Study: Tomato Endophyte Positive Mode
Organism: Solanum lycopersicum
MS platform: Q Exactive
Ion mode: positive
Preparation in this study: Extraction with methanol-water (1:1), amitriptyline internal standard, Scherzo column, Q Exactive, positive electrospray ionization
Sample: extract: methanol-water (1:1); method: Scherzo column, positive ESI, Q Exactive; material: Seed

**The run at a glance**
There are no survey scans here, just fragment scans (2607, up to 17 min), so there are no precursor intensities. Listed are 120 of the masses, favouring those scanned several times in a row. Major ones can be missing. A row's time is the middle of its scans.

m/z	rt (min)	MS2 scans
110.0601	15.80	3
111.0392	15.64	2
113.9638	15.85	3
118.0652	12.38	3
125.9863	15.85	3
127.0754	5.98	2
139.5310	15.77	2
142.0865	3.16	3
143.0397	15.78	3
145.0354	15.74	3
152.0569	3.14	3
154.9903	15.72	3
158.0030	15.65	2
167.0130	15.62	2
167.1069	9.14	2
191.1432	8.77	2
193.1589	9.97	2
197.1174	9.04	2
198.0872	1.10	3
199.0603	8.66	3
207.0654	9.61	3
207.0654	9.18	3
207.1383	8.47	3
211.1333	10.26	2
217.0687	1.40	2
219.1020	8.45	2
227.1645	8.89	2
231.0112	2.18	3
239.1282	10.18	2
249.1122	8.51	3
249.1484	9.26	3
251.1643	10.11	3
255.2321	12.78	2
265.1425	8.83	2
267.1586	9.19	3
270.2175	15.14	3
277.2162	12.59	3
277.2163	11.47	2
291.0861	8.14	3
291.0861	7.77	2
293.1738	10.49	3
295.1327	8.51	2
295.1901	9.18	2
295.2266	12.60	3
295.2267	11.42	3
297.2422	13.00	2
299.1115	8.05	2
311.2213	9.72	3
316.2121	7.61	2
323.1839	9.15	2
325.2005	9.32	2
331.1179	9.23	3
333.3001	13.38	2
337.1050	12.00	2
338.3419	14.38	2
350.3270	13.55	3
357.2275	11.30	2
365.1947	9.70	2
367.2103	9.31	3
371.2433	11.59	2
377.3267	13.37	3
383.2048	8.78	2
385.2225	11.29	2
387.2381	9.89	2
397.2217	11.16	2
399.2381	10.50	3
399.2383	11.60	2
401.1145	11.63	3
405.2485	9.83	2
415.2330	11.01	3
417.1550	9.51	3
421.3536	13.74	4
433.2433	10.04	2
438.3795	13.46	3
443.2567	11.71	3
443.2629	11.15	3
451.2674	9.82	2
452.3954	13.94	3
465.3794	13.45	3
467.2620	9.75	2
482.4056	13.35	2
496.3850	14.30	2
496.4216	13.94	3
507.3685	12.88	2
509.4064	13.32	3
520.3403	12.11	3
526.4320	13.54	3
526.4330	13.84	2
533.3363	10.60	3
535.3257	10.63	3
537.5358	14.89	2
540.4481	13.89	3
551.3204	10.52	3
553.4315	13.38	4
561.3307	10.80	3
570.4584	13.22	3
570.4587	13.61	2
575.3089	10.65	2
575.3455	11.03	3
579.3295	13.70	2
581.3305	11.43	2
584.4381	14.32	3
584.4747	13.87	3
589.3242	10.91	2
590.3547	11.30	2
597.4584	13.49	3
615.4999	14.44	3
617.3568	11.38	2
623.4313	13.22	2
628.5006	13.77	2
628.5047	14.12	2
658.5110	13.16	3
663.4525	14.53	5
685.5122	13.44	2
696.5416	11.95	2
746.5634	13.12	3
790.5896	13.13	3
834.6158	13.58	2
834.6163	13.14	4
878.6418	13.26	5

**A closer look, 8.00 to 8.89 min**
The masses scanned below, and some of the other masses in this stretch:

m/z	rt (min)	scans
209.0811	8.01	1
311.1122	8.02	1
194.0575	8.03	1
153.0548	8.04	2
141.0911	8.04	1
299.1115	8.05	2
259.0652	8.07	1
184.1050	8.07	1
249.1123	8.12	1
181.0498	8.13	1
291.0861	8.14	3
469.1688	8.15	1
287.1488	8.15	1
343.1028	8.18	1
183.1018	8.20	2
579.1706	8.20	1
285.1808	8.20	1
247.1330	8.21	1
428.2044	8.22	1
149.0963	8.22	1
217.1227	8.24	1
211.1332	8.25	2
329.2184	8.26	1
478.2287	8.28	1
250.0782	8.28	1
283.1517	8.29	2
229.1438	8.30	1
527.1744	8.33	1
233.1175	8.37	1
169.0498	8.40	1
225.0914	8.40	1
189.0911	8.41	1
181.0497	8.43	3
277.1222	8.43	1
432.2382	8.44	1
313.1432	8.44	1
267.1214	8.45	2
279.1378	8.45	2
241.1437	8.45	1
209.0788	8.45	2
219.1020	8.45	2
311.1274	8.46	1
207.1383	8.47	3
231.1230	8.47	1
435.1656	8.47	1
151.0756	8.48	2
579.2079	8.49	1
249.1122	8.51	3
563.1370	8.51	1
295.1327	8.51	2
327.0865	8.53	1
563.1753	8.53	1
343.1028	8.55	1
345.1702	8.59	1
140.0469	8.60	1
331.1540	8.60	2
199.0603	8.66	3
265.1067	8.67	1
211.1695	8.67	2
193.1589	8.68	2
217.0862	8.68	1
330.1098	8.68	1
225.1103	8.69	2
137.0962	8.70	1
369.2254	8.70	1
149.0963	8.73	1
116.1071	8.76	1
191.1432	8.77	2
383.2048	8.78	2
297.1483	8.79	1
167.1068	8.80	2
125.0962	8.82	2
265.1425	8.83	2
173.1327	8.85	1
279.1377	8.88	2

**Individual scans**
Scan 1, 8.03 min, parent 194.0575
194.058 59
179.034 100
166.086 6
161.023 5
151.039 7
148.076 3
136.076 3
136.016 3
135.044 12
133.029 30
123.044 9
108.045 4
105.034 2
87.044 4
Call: Reads as calcium adduct ion (CaC4H14N2O4+).

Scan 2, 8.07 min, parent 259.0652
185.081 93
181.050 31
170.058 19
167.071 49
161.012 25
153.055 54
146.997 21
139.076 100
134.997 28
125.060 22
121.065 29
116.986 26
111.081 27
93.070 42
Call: Small ions: 153.055 C8H9O3+, 125.060 C7H9O2+, 121.065 C8H9O+, 111.081 C7H11O+, 93.070 C7H9+. No confident formula. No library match.

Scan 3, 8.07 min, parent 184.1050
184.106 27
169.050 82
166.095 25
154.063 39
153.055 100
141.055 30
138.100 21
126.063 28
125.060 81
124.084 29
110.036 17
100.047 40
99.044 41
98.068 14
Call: Ion formula C10H15O3+; adduct and structure open. The selected precursor is its M+1 isotope peak.

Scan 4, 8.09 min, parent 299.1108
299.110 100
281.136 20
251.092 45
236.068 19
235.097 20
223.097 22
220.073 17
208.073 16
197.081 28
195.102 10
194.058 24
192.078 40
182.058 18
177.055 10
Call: No confident formula. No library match.

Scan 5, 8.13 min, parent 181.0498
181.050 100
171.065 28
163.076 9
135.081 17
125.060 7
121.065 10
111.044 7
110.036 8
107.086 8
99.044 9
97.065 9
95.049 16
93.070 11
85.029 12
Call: Ion formula C9H9O4+; adduct and structure open.
Peaks:
85.029 = C4H5O2+ (loss of C5H4O2)
93.070 = C7H9+ (loss of C2O4)
95.049 = C6H7O+ (loss of C3H2O3)
97.065 = C6H9O+ (loss of C3O3)
99.044 = C5H7O2+ (loss of C4H2O2)
110.036 = C6H6O2+•
111.044 = C6H7O2+ (loss of C3H2O2)
125.060 = C7H9O2+ (loss of C2O2)
181.050 = C9H9O4+ (precursor)

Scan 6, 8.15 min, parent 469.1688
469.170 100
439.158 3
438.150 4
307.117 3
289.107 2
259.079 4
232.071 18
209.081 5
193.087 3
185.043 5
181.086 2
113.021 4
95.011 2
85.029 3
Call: Tentatively COc1cc(C=CCO)cc(OC)c1OC(CO)COC1OC(CO)C(O)C(O)C1O or a related isomer (C20H30O11, [M+Na]+).
Peaks:
85.029 = C4H5O2+
95.011 = C3H4NaO2+
113.021 = C3H6NaO3+
181.086 = C10H13O3+
185.043 = C6H10NaO5+
193.087 = C11H13O3+
209.081 = C11H13O4+
232.071 = C11H13NaO4+•
259.079 = C9H16NaO7+
307.117 = C14H20NaO6+ (loss of C6H10O5)
438.150 = C19H27NaO10+•
439.158 = C19H28NaO10+ (loss of CH2O)
469.170 = C20H30NaO11+ (precursor)

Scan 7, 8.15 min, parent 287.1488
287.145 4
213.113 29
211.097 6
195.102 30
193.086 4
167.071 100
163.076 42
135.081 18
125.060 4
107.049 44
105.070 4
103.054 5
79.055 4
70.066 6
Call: Tentatively COc1cc(CCCO)cc(OC)c1OC(CO)CO or a related isomer (C14H22O6, [M+H]+).
Chance of each structure for C14H22O6 [M+H]+:
COc1cc(CCCO)cc(OC)c1OC(CO)CO, p=0.37
none of these, p=0.63
Peaks:
79.055 = C6H7+
103.054 = C8H7+
105.070 = C8H9+ (loss of C6H14O6)
107.049 = C7H7O+ (loss of C7H16O5)
125.060 = C7H9O2+ (loss of C7H14O4)
135.081 = C9H11O+ (loss of C5H12O5)
167.071 = C9H11O3+ (loss of C5H12O3)
195.102 = C11H15O3+ (loss of C3H8O3)
211.097 = C11H15O4+ (loss of C3H8O2)
213.113 = C11H17O4+ (loss of C3H6O2)

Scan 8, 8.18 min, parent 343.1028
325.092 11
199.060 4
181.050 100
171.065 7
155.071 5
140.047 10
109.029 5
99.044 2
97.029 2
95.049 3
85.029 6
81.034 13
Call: Tentatively COc1cc(C(=O)OCC2OC(O)C(O)C(O)C2O)cc(OC)c1O or a related isomer (C15H20O10, [M+H-H2O]+). Class: Tannins.
Peaks:
81.034 = C5H5O+
85.029 = C4H5O2+
109.029 = C6H5O2+
155.071 = C8H11O3+ (loss of C7H8O6)
171.065 = C8H11O4+ (loss of C7H8O5)
181.050 = C9H9O4+ (loss of C6H10O5)
325.092 = C15H17O8+ (loss of H2O)

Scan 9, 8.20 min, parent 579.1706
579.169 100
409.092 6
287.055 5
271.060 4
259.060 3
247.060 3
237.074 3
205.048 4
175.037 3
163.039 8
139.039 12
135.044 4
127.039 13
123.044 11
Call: Ion C25H32NaO14+, likely [M+Na]+ of C25H32O14; structure open.
Peaks:
123.044 = C7H7O2+
127.039 = C6H7O3+
135.044 = C8H7O2+
139.039 = C7H7O3+
163.039 = C9H7O3+
175.037 = C8H8NaO3+
205.048 = C9H10NaO4+
237.074 = C10H14NaO5+
247.060 = C13H11O5+
259.060 = C14H11O5+
271.060 = C15H11O5+
287.055 = C15H11O6+
409.092 = C22H17O8+
579.169 = C25H32NaO14+ (precursor)

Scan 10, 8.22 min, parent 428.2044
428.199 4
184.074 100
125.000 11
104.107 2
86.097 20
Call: Tentatively the lipid LPC 9:1;O2 (C17H34NO9P, [M+H]+).
Peaks:
86.097 = C5H12N+
125.000 = C2H6O4P+
184.074 = C5H15NO4P+

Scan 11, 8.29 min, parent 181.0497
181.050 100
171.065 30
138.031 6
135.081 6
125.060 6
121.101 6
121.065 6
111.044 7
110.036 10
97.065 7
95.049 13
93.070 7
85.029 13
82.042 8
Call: Ion formula C9H9O4+; adduct and structure open.
Peaks:
85.029 = C4H5O2+ (loss of C5H4O2)
93.070 = C7H9+ (loss of C2O4)
95.049 = C6H7O+ (loss of C3H2O3)
97.065 = C6H9O+ (loss of C3O3)
110.036 = C6H6O2+•
111.044 = C6H7O2+ (loss of C3H2O2)
125.060 = C7H9O2+ (loss of C2O2)
138.031 = C7H6O3+•
181.050 = C9H9O4+ (precursor)

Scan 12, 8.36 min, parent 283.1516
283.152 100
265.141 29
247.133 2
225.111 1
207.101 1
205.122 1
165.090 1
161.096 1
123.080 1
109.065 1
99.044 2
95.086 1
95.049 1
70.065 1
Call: Ion C13H24NaO5+, likely [M+Na]+ of C13H24O5; structure open.
Peaks:
99.044 = C5H7O2+ (loss of C8H17NaO3)
205.122 = C13H17O2+
265.141 = C13H22NaO4+ (loss of H2O)
283.152 = C13H24NaO5+ (precursor)

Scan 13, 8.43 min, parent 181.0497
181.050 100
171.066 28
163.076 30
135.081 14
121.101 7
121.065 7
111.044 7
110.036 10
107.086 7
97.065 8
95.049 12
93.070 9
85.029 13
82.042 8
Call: Ion formula C9H9O4+; adduct and structure open. Possibly formed in the source.
Peaks:
85.029 = C4H5O2+ (loss of C5H4O2)
93.070 = C7H9+ (loss of C2O4)
95.049 = C6H7O+ (loss of C3H2O3)
97.065 = C6H9O+ (loss of C3O3)
110.036 = C6H6O2+•
111.044 = C6H7O2+ (loss of C3H2O2)
181.050 = C9H9O4+ (precursor)

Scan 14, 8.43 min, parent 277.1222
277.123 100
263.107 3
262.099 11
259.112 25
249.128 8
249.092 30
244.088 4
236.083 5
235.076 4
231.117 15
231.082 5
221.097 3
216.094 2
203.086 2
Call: Ion formula C19H17O2+; adduct and structure open.
Chance of each structure for C19H18O3 [M+H-H2O]+:
CC12c3ccc4c(c3C(=O)c3occ(c31)CCC2O)CCC4, p=0.06
O=C1C=CCCc2ccc(O)c(c2)-c2cc(ccc2O)CC1, p=0.04
none of these, p=0.90
Peaks:
203.086 = C16H11+ (loss of C3H6O2)
221.097 = C16H13O+ (loss of C3H4O)
231.117 = C18H15+ (loss of CH2O2)
235.076 = C16H11O2+ (loss of C3H6)
236.083 = C16H12O2+•
244.088 = C18H12O+•
249.092 = C17H13O2+ (loss of C2H4)
249.128 = C18H17O+ (loss of CO)
259.112 = C19H15O+ (loss of H2O)
262.099 = C18H14O2+•
263.107 = C18H15O2+ (loss of CH2)
277.123 = C19H17O2+ (precursor)

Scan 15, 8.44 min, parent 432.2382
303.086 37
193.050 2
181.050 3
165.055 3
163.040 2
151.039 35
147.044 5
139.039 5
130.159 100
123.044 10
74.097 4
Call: Ion formula probably C24H34NO6+.
Peaks:
123.044 = C7H7O2+
130.159 = C8H20N+
139.039 = C7H7O3+
147.044 = C9H7O2+
151.039 = C8H7O3+
303.086 = C16H15O6+ (loss of C8H19N)

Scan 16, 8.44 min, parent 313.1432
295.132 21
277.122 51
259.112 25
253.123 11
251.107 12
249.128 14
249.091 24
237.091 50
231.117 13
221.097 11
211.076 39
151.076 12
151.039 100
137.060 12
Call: Ion formula C19H21O4+; adduct and structure open.
Peaks:
137.060 = C8H9O2+ (loss of C11H12O2)
151.039 = C8H7O3+ (loss of C11H14O)
151.076 = C9H11O2+ (loss of C10H10O2)
211.076 = C14H11O2+ (loss of C5H10O2)
221.097 = C16H13O+ (loss of C3H8O3)
231.117 = C18H15+
237.091 = C16H13O2+ (loss of C3H8O2)
249.091 = C17H13O2+
249.128 = C18H17O+ (loss of CH2O2 + H2O)
251.107 = C17H15O2+ (loss of C2H6O2)
253.123 = C17H17O2+ (loss of C2H4O2)
259.112 = C19H15O+ (loss of 3 H2O)
277.122 = C19H17O2+ (loss of 2 H2O)
295.132 = C19H19O3+ (loss of H2O)

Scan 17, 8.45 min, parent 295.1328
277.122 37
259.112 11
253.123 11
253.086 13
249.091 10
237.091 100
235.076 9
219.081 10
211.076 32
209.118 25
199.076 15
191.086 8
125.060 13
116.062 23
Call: Ion C19H19O3+, likely [M+H]+ of C19H18O3; structure open.
Chance of each structure for C19H18O3 [M+H]+:
O=C1C=CCCc2ccc(O)c(c2)-c2cc(ccc2O)CC1, p=0.13
O=C1C=CCCCc2ccc(O)c(c2)-c2cc(ccc2O)C1, p=0.07
O=C1C=CCc2ccc(O)c(c2)-c2cc(ccc2O)CCC1, p=0.04
none of these, p=0.76
Peaks:
116.062 = C9H8+•
125.060 = C7H9O2+ (loss of C12H10O)
191.086 = C15H11+ (loss of C4H8O3)
199.076 = C13H11O2+ (loss of C6H8O)
211.076 = C14H11O2+ (loss of C5H8O)
219.081 = C16H11O+ (loss of C3H8O2)
235.076 = C16H11O2+ (loss of C3H8O)
237.091 = C16H13O2+ (loss of C3H6O)
249.091 = C17H13O2+ (loss of C2H6O)
253.086 = C16H13O3+ (loss of C3H6)
253.123 = C17H17O2+ (loss of C2H2O)
259.112 = C19H15O+ (loss of 2 H2O)
277.122 = C19H17O2+ (loss of H2O)

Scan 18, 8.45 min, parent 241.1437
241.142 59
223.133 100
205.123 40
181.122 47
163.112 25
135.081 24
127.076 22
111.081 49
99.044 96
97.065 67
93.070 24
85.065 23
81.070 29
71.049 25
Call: Ion formula C13H21O4+; adduct and structure open.
Chance of each structure for C13H20O4 [M+H]+:
tridecane-2,5,8,11-tetrone, CCC(=O)CCC(=O)CCC(=O)CCC(C)=O, p=0.10
tridecane-2,5,8,12-tetrone, CC(=O)CCCC(=O)CCC(=O)CCC(C)=O, p=0.06
tridecane-2,5,9,12-tetrone, CC(=O)CCC(=O)CCCC(=O)CCC(C)=O, p=0.06
none of these, p=0.78
Peaks:
71.049 = C4H7O+ (loss of C9H14O3)
81.070 = C6H9+ (loss of C7H12O4)
85.065 = C5H9O+ (loss of C8H12O3)
93.070 = C7H9+ (loss of C6H12O4)
97.065 = C6H9O+ (loss of C7H12O3)
99.044 = C5H7O2+ (loss of C8H14O2)
111.081 = C7H11O+ (loss of C6H10O3)
127.076 = C7H11O2+ (loss of C6H10O2)
135.081 = C9H11O+ (loss of C4H10O3)
163.112 = C11H15O+ (loss of C2H6O3)
181.122 = C11H17O2+ (loss of C2H4O2)
205.123 = C13H17O2+ (loss of 2 H2O)
223.133 = C13H19O3+ (loss of H2O)
241.142 = C13H21O4+ (precursor)

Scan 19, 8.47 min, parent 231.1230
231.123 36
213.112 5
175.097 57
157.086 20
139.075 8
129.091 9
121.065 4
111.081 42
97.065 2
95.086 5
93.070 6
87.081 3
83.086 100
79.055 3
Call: Ion formula C11H19O5+; adduct and structure open.
Chance of each structure for C11H18O5 [M+H]+:
8-(oxiran-2-ylmethoxy)-8-oxooctanoic acid, O=C(O)CCCCCCC(=O)OCC1CO1, p=0.24
O=C1CCCCCCC(=O)OC(CO)CO1 (in silico), p=0.03
none of these, p=0.73
Peaks:
83.086 = C6H11+ (loss of C5H8O5)
93.070 = C7H9+ (loss of C4H10O5)
95.086 = C7H11+ (loss of C4H8O5)
111.081 = C7H11O+ (loss of C4H8O4)
129.091 = C7H13O2+ (loss of C4H6O3)
139.075 = C8H11O2+ (loss of C3H8O3)
157.086 = C8H13O3+ (loss of C3H6O2)
175.097 = C8H15O4+ (loss of C3H4O)
213.112 = C11H17O4+ (loss of H2O)
231.123 = C11H19O5+ (precursor)

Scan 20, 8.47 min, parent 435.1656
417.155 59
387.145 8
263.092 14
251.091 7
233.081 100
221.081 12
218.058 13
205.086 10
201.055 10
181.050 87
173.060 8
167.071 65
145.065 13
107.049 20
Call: Ion C22H27O9+, likely [M+H]+ of C22H26O9; structure open.
Chance of each structure for C22H26O9 [M+H]+:
Ciwujiatone, COc1cc(C(=O)C2COC(c3cc(OC)c(O)c(OC)c3)C2CO)cc(OC)c1O, p=0.45
COc1cc(C2OCC3C2COC3(O)c2cc(OC)c(O)c(OC)c2)cc(OC)c1O (in silico), p=0.03
none of these, p=0.52
Peaks:
107.049 = C7H7O+
145.065 = C10H9O+
167.071 = C9H11O3+
173.060 = C11H9O2+
181.050 = C9H9O4+
201.055 = C12H9O3+
205.086 = C12H13O3+
218.058 = C12H10O4+•
221.081 = C12H13O4+
233.081 = C13H13O4+
263.092 = C14H15O5+ (loss of C8H12O4)
387.145 = C21H23O7+ (loss of CH4O2)
417.155 = C22H25O8+ (loss of H2O)

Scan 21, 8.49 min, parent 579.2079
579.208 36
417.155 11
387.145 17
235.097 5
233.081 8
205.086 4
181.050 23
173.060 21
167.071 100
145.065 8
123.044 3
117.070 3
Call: Ion formula C28H35O13+; adduct and structure open.
Peaks:
145.065 = C10H9O+
167.071 = C9H11O3+
173.060 = C11H9O2+
181.050 = C9H9O4+
205.086 = C12H13O3+
233.081 = C13H13O4+
235.097 = C13H15O4+
387.145 = C21H23O7+ (loss of C7H12O6)
417.155 = C22H25O8+ (loss of C6H10O5)
579.208 = C28H35O13+ (precursor)

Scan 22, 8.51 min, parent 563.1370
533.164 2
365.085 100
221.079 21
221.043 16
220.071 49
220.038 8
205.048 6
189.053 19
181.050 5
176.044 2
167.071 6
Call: Ion C24H28NaO14+, likely [M+Na]+ of C24H28O14; structure open.
Chance of each structure for C24H28O14 [M+Na]+:
COc1cc(C(=O)OCC2OC(Oc3c(OC)cc(C(=O)O)cc3OC)C(O)C(O)C2O)cc(OC)c1O, p=0.45
COc1cc(C(=O)OCC2OC(OC(=O)c3cc(OC)c(O)c(OC)c3)C(O)C(O)C2O)cc(OC)c1O, p=0.31
none of these, p=0.24
Peaks:
167.071 = C9H11O3+
181.050 = C9H9O4+
189.053 = C9H10NaO3+
205.048 = C9H10NaO4+
220.071 = C10H13NaO4+•
221.079 = C10H14NaO4+
365.085 = C15H18NaO9+ (loss of C9H10O5)

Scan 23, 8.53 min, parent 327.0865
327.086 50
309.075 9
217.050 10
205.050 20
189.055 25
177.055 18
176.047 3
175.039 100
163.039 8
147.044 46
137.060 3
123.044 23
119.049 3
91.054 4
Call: Ion formula C18H15O6+; adduct and structure open. Class: Flavonoids.
Peaks:
123.044 = C7H7O2+
147.044 = C9H7O2+ (loss of C9H8O4)
163.039 = C9H7O3+ (loss of C9H8O3)
175.039 = C10H7O3+ (loss of C8H8O3)
177.055 = C10H9O3+ (loss of C8H6O3)
189.055 = C11H9O3+ (loss of C7H6O3)
205.050 = C11H9O4+ (loss of C7H6O2)
217.050 = C12H9O4+ (loss of C6H6O2)
309.075 = C18H13O5+ (loss of H2O)
327.086 = C18H15O6+ (precursor)

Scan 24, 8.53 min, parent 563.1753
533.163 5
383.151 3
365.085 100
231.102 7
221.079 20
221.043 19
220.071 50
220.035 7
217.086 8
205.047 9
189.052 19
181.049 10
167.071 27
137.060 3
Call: Ion C25H32NaO13+, likely [M+Na]+ of C25H32O13; structure open. Class: Tannins.
Peaks:
167.071 = C9H11O3+
181.049 = C9H9O4+
189.052 = C9H10NaO3+
205.047 = C9H10NaO4+
217.086 = C13H13O3+
220.071 = C10H13NaO4+•
221.043 = C9H10NaO5+
221.079 = C10H14NaO4+
231.102 = C14H15O3+
365.085 = C15H18NaO9+ (loss of C10H14O4)
533.163 = C24H30NaO12+ (loss of CH2O)

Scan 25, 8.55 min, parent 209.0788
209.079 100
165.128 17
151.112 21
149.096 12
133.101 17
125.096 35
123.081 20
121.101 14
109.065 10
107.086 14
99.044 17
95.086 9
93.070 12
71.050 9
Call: Ion C9H14NaO4+, likely [M+Na]+ of C9H14O4; structure open. Another ion of the same compound would help confirm this.
Peaks:
71.050 = C4H7O+ (loss of C5H7NaO3)
93.070 = C7H9+ (loss of C2H5NaO4)
95.086 = C7H11+ (loss of C2H3NaO4)
99.044 = C5H7O2+ (loss of C4H7NaO2)
107.086 = C8H11+ (loss of CH3NaO4)
109.065 = C7H9O+ (loss of C2H5NaO3)
123.081 = C8H11O+ (loss of CH3NaO3)
125.096 = C8H13O+ (loss of CHNaO3)
209.079 = C9H14NaO4+ (precursor)

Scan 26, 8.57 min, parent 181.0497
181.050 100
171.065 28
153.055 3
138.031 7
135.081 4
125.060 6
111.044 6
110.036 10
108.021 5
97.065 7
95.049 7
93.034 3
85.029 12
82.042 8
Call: Tentatively Syringic acid, COc1cc(C(=O)O)cc(OC)c1O (C9H10O5, [M+H-H2O]+).
Chance of each structure for C9H10O5 [M+H-H2O]+:
Syringic acid, COc1cc(C(=O)O)cc(OC)c1O, p=0.55
3-Hydroxy-4,5-dimethoxybenzoic acid, COc1cc(C(=O)O)cc(O)c1OC, p=0.04
none of these, p=0.41
Peaks:
85.029 = C4H5O2+ (loss of C5H4O2)
93.034 = C6H5O+ (loss of C3H4O3)
95.049 = C6H7O+ (loss of C3H2O3)
97.065 = C6H9O+ (loss of C3O3)
108.021 = C6H4O2+•
110.036 = C6H6O2+•
111.044 = C6H7O2+ (loss of C3H2O2)
125.060 = C7H9O2+ (loss of C2O2)
138.031 = C7H6O3+•
153.055 = C8H9O3+ (loss of CO)
181.050 = C9H9O4+ (precursor)

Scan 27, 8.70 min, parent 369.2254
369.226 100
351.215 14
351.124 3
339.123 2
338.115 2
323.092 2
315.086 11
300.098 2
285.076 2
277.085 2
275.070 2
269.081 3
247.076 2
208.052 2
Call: Ion formula probably C18H34NaO6+. Possibly formed in the source.

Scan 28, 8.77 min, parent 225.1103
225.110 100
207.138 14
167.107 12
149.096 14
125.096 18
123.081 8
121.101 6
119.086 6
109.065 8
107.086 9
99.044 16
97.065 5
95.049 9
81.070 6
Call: Ion formula probably C10H18NaO4+. This spectrum alone may not be enough to confirm it.
Peaks:
81.070 = C6H9+ (loss of C4H9NaO4)
95.049 = C6H7O+
97.065 = C6H9O+ (loss of C4H9NaO3)
99.044 = C5H7O2+ (loss of C5H11NaO2)
107.086 = C8H11+
109.065 = C7H9O+
119.086 = C9H11+
121.101 = C9H13+
123.081 = C8H11O+
125.096 = C8H13O+ (loss of C2H5NaO3)
149.096 = C10H13O+
167.107 = C10H15O2+
225.110 = C10H18NaO4+ (precursor)

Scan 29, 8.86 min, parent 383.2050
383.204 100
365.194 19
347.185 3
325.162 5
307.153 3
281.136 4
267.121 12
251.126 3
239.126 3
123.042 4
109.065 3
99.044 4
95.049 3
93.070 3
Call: Losses from the precursor: H2O to 365.194. Small ions: 109.065 C7H9O+, 99.044 C5H7O2+, 95.049 C6H7O+, 93.070 C7H9+. Ranked ion formulas (unconfirmed): C18H32NaO7+ 0.44. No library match.

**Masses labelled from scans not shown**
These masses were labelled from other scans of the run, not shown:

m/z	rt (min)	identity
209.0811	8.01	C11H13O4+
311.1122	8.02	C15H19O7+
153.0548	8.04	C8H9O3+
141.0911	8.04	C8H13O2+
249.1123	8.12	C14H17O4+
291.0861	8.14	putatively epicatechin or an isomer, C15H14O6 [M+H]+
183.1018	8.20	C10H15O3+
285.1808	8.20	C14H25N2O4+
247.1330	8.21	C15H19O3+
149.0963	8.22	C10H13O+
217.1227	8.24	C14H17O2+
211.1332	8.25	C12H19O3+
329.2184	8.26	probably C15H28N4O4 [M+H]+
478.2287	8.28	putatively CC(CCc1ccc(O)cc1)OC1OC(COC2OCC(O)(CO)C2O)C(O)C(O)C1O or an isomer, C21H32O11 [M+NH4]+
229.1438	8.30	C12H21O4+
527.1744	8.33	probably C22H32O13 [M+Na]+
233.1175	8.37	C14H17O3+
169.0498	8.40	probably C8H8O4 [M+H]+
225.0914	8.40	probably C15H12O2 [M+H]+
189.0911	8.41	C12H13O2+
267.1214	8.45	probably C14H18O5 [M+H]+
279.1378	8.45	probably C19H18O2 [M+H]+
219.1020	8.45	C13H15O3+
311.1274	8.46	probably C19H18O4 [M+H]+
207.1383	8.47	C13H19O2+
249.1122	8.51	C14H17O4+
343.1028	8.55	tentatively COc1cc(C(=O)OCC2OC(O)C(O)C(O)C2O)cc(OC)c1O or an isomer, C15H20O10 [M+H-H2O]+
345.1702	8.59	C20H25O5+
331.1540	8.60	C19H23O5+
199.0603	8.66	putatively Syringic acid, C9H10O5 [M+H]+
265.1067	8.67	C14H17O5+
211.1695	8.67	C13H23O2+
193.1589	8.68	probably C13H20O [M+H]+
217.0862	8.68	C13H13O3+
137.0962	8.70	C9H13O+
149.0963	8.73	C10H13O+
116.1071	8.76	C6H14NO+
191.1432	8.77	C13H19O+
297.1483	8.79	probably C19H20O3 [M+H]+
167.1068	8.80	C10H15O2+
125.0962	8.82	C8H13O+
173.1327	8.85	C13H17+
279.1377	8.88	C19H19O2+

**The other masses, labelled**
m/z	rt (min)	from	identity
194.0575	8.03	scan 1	probably a calcium adduct ion
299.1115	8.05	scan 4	unknown
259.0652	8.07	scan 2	unknown
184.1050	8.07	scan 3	perhaps an isotope peak of C10H15O3+
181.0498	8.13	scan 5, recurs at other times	C9H9O4+ (perhaps background, or a peak's tail)
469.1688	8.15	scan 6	tentatively COc1cc(C=CCO)cc(OC)c1OC(CO)COC1OC(CO)C(O)C(O)C1O or an isomer, C20H30O11 [M+Na]+
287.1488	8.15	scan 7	tentatively COc1cc(CCCO)cc(OC)c1OC(CO)CO or an isomer, C14H22O6 [M+H]+
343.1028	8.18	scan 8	tentatively COc1cc(C(=O)OCC2OC(O)C(O)C(O)C2O)cc(OC)c1O or an isomer, C15H20O10 [M+H-H2O]+
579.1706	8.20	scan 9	probably C25H32O14 [M+Na]+
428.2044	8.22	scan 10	tentatively LPC 9:1;O2, C17H34NO9P [M+H]+
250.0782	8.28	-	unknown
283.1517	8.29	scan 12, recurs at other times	probably C13H24O5 [M+Na]+ (perhaps background, or a peak's tail)
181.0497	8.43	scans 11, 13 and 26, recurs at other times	tentatively Syringic acid, C9H10O5 [M+H-H2O]+ (perhaps background, or a peak's tail)
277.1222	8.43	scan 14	C19H17O2+
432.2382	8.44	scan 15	tentatively C24H34NO6+
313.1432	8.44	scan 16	C19H21O4+
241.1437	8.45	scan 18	C13H21O4+
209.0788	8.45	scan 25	probably C9H14O4 [M+Na]+
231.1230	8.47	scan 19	C11H19O5+
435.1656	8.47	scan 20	probably C22H26O9 [M+H]+
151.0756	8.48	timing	probably [M+H-2H2O]+ of the molecule that gives 209.0788 (C9H14O4)
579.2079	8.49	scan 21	C28H35O13+
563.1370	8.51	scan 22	probably C24H28O14 [M+Na]+
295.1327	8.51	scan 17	probably C19H18O3 [M+H]+
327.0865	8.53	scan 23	C18H15O6+
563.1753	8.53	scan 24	probably C25H32O13 [M+Na]+
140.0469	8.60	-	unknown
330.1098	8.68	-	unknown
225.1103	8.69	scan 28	tentatively C10H18NaO4+
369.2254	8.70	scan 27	tentatively C18H34NaO6+
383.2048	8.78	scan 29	unknown
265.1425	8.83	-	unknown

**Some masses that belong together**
- At 8.45 min, 2 masses probably come from one molecule, C9H14O4: 209.0788 [M+Na]+ and 151.0756 [M+H-2H2O]+.